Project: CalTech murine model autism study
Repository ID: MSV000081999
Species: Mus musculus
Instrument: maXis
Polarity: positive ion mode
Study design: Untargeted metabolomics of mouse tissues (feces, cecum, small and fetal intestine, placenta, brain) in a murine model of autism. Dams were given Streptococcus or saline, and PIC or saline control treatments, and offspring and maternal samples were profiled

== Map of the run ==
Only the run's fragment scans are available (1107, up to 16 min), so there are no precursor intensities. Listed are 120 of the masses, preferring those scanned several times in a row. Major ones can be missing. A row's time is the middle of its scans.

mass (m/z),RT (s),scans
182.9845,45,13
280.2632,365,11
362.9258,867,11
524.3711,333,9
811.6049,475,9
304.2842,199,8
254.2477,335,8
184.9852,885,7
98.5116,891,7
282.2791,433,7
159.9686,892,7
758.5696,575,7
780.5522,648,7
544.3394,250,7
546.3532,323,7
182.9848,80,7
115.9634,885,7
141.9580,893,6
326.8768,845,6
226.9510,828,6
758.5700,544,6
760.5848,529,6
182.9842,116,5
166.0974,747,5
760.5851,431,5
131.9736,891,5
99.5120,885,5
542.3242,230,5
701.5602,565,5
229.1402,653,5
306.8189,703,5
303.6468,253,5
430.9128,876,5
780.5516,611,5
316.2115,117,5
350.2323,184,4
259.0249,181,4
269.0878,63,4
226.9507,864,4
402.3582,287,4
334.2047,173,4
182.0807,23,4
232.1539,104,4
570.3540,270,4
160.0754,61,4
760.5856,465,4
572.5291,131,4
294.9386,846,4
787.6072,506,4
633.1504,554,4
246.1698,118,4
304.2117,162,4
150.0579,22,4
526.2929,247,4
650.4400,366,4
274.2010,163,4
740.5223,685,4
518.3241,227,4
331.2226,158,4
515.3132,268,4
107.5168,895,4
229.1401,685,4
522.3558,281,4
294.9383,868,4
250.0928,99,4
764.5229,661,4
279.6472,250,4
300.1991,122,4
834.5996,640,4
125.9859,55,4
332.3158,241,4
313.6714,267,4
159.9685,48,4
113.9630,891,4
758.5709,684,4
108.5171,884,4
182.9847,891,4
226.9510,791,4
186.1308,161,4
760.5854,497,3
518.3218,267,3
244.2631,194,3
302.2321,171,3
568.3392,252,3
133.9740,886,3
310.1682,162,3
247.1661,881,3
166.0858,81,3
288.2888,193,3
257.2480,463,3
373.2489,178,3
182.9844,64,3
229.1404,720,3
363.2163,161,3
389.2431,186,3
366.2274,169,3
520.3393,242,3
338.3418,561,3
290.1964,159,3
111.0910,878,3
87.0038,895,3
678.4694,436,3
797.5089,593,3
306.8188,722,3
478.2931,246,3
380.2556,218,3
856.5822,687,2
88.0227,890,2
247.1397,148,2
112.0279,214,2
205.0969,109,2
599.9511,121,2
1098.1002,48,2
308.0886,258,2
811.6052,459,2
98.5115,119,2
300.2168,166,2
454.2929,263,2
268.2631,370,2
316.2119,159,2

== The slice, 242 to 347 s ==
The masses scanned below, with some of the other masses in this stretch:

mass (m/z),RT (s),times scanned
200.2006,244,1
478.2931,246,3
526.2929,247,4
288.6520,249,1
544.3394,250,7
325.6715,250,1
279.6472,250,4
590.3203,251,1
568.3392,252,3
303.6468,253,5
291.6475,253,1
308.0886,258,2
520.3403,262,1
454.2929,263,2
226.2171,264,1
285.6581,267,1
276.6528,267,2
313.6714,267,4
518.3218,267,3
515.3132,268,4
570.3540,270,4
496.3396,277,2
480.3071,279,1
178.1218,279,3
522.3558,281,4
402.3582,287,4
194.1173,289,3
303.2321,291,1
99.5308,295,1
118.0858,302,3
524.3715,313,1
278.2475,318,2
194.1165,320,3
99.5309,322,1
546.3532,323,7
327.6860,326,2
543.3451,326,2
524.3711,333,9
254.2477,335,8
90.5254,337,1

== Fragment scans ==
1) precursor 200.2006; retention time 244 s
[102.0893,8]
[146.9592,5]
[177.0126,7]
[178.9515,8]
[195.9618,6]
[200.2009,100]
Composition C12H26NO+; not identified further.

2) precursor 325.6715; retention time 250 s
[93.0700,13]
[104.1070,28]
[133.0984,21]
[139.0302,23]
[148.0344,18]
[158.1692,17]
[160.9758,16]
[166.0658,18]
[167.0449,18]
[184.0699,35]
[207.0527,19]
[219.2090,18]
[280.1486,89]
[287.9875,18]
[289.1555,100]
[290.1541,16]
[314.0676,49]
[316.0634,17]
Unassigned.

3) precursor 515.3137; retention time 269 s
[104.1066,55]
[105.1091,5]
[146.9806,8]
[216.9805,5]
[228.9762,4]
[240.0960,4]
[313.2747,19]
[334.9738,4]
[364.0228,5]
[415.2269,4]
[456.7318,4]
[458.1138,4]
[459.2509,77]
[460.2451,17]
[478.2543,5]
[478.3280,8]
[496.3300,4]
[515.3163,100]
Tentative composition C26H47N2O6S+. Another ion of the same compound would help confirm this.
Peak formulas, by exact mass:
  104.1066 = C5H14NO+
  216.9805 = C7H5O6S+
  313.2747 = C19H37O3+
  459.2509 = C22H39N2O6S+ loss of C4H8
  515.3163 = precursor

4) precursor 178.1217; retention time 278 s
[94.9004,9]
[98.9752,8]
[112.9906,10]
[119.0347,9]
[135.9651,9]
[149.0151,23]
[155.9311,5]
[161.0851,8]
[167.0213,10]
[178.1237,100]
Tentative composition C11H16NO+. A better scan would help confirm this.

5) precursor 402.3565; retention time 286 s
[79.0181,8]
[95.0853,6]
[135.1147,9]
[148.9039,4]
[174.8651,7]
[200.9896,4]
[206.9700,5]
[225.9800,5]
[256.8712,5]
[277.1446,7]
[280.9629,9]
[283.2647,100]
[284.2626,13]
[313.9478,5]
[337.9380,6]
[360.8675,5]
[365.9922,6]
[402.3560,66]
Candidate ion formulas, none certain: C23H48NO4+, score 0.17.

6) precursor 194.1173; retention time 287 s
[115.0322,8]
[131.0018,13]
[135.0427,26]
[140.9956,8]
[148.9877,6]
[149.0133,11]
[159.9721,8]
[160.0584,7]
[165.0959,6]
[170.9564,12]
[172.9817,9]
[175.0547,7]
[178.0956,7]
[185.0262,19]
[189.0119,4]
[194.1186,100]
Tentative composition C11H16NO2+.

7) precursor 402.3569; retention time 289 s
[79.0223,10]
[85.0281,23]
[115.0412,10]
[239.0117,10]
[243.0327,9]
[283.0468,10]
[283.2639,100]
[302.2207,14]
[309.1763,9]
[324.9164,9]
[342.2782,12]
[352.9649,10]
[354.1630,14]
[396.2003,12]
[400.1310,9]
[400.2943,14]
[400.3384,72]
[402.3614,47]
Tentative composition C23H48NO4+.

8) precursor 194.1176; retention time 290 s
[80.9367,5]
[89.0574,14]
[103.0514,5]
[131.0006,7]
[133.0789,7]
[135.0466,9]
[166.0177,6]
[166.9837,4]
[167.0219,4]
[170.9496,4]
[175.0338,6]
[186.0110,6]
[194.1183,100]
Tentative composition C11H16NO2+. A better scan would help confirm this.

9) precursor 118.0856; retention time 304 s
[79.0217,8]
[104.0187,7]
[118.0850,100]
Tentative composition C5H12NO2+. A better scan would help confirm this.

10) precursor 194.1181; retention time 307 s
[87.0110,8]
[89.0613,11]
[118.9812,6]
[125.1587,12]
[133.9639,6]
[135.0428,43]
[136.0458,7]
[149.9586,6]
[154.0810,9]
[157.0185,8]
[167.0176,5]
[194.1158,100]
Likely formula C11H15NO2 ([M+H]+, ion C11H16NO2+).

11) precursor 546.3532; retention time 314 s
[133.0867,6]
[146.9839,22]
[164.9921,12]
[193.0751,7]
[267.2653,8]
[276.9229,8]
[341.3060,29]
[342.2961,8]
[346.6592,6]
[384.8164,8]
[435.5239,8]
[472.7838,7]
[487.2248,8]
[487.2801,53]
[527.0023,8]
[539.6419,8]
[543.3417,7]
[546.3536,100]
A weak lead: LPC 18:0 or its isomer PC O-18:0, C26H54NO7P, [M+Na]+.
Peak formulas, by exact mass:
  146.9839 = C4H4O4P+
  164.9921 = C2H7NaO5P+
  341.3060 = C21H41O3+
  487.2801 = C23H45NaO7P+ loss of C3H9N
  546.3536 = precursor

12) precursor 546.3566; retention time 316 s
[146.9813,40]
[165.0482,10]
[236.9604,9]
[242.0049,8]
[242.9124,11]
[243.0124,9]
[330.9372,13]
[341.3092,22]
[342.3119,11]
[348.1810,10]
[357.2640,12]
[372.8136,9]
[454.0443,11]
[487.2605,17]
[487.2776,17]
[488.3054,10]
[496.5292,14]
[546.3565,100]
Composition C26H54NNaO7P+; not identified further. A better scan would help confirm this.

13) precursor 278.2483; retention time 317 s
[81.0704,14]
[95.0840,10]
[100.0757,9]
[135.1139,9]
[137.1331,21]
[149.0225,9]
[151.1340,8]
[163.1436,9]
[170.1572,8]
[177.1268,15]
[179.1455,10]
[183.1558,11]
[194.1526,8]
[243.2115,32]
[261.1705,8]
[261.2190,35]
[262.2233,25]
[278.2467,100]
A weak lead: FA 18:3 amide, C18H31NO, [M+H]+.

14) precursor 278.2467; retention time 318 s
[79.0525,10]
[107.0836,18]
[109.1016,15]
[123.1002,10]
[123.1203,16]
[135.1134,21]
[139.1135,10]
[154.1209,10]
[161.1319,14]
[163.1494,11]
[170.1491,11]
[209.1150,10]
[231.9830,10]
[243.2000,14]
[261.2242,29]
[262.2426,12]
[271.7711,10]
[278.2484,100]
Tentative composition C18H32NO+.

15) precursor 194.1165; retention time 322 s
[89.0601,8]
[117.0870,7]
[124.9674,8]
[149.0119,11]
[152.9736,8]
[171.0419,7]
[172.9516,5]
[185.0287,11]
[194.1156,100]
Tentative composition C11H16NO2+. A better scan would help confirm this.

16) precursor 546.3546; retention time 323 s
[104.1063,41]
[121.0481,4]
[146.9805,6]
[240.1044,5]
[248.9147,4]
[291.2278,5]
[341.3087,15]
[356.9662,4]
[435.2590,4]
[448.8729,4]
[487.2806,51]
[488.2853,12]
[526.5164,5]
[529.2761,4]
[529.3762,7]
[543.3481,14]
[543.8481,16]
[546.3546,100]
Likely the lipid LPC 18:0 (C26H54NO7P, [M+Na]+).
Peak formulas, by exact mass:
  104.1063 = C5H14NO+
  121.0481 = C4H9O4+
  146.9805 = C2H5NaO4P+
  291.2278 = C17H32NaO2+
  487.2806 = C23H45NaO7P+ loss of C3H9N
  546.3546 = precursor

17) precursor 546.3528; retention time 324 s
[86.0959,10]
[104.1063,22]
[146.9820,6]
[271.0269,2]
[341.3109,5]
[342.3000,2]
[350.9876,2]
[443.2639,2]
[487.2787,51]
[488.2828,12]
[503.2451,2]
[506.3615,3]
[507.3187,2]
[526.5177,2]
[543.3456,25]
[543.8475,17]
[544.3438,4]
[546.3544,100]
Likely the lipid LPC 18:0 (C26H54NO7P, [M+Na]+).
Peak formulas, by exact mass:
  86.0959 = C5H12N+
  104.1063 = C5H14NO+
  146.9820 = C2H5NaO4P+
  342.3000 = C20H40NO3+
  487.2787 = C23H45NaO7P+ loss of C3H9N
  506.3615 = C26H53NO6P+ loss of HNaO
  546.3544 = precursor

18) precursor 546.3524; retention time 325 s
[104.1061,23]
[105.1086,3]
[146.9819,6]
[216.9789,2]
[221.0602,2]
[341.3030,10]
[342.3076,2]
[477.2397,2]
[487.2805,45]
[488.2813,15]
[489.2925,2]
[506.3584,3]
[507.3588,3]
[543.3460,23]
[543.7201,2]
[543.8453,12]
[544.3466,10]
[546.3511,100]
Likely the lipid LPC 18:0 (C26H54NO7P, [M+Na]+).
Peak formulas, by exact mass:
  104.1061 = C5H14NO+
  146.9819 = C2H5NaO4P+
  341.3030 = C21H41O3+
  487.2805 = C23H45NaO7P+ loss of C3H9N
  489.2925 = C23H47NaO7P+ loss of C3H7N

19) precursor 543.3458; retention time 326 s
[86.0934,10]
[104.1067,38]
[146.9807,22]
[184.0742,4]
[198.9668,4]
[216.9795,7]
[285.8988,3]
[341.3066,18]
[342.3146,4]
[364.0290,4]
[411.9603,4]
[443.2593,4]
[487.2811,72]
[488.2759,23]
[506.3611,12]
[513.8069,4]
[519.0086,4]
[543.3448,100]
Losses from the precursor: C4H8 to 487.2811.

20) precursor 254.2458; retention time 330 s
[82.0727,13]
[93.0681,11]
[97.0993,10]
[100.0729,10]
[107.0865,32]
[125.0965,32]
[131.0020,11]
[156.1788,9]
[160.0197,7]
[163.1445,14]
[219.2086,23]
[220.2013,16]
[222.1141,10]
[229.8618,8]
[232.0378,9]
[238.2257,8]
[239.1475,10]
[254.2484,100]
Composition C16H32NO+; not identified further. A better scan would help confirm this.

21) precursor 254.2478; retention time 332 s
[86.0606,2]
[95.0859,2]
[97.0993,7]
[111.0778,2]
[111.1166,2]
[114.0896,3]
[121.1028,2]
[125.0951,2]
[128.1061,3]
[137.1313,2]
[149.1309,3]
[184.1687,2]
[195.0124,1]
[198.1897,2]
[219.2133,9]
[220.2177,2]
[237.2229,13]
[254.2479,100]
Composition C16H32NO+; not identified further. A better scan would help confirm this.

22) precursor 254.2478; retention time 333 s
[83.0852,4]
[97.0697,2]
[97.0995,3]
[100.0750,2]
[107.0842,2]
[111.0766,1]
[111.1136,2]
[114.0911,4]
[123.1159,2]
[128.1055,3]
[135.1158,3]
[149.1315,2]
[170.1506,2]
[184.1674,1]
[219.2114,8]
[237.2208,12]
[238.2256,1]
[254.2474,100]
Likely the lipid FA 16:1 amide (C16H31NO, [M+H]+).
Peak formulas, by exact mass:
  83.0852 = C6H11+
  100.0750 = C5H10NO+
  107.0842 = C8H11+
  114.0911 = C6H12NO+
  123.1159 = C9H15+
  128.1055 = C7H14NO+
  135.1158 = C10H15+
  219.2114 = C16H27+ loss of H2O + NH3
  237.2208 = C16H29O+ loss of NH3
  254.2474 = precursor

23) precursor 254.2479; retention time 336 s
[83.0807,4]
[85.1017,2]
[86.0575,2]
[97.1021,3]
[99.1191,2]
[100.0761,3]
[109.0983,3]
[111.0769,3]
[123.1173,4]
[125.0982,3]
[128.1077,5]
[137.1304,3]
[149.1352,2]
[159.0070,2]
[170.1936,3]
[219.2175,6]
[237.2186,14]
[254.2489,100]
Tentative composition C16H32NO+.

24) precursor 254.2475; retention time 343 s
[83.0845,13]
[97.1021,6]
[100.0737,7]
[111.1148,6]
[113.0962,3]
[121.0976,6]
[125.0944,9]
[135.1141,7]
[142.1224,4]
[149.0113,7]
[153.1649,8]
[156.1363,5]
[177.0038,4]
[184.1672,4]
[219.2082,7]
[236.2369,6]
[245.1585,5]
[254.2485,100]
Composition C16H32NO+; not identified further. A better scan would help confirm this.

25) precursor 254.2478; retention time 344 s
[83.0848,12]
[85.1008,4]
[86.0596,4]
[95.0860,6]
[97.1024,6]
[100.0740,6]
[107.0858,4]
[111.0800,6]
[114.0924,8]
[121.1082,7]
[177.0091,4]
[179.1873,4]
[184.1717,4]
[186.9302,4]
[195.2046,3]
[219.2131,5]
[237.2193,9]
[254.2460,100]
Likely formula C16H31NO ([M+H]+, ion C16H32NO+).

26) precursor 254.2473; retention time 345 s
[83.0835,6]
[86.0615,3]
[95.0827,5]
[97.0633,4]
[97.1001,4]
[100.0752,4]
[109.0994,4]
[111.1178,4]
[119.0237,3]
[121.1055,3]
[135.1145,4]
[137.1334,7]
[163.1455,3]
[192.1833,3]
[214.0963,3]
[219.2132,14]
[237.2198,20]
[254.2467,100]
Likely the lipid FA 16:1 amide (C16H31NO, [M+H]+).

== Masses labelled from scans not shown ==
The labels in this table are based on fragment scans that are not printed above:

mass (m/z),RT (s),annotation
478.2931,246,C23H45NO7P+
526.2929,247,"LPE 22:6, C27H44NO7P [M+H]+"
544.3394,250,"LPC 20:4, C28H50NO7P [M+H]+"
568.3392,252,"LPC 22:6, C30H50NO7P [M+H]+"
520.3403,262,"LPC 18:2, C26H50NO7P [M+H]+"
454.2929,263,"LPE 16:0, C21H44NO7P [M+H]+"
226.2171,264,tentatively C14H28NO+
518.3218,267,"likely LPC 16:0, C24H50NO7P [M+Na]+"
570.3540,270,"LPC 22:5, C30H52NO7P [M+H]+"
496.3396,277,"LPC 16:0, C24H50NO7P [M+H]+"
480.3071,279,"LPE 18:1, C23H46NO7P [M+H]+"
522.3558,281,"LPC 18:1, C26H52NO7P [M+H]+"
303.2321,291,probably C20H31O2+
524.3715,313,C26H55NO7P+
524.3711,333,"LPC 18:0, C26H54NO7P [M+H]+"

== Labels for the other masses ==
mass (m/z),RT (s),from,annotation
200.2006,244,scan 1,probably C12H26NO+
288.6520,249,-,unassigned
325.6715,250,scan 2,unassigned
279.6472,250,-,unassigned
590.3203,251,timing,probably [M+Na]+ of the molecule that gives 568.3392 (LPC 22:6)
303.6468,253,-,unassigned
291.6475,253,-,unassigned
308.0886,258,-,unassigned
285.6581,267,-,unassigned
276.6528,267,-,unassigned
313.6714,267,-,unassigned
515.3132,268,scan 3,tentatively C26H47N2O6S+
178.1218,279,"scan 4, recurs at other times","tentatively C11H16NO+ (perhaps background, or a peak's tail)"
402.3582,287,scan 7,tentatively C23H48NO4+
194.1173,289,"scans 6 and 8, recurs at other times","tentatively C11H16NO2+ (perhaps background, or a peak's tail)"
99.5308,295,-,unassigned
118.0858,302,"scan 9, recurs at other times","tentatively C5H12NO2+ (perhaps background, or a peak's tail)"
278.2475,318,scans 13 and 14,"tentatively FA 18:3 amide, C18H31NO [M+H]+"
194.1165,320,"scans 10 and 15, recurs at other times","probably C11H15NO2 [M+H]+ (perhaps background, or a peak's tail)"
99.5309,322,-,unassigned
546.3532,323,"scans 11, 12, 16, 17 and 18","likely LPC 18:0, C26H54NO7P [M+Na]+"
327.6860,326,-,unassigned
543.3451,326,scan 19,unassigned
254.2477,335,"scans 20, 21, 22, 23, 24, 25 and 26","likely FA 16:1 amide, C16H31NO [M+H]+"
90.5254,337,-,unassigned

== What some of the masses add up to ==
- At 252 s, 2 masses probably come from one molecule, LPC 22:6 (C30H50NO7P): 568.3392 [M+H]+ and 590.3203 [M+Na]+.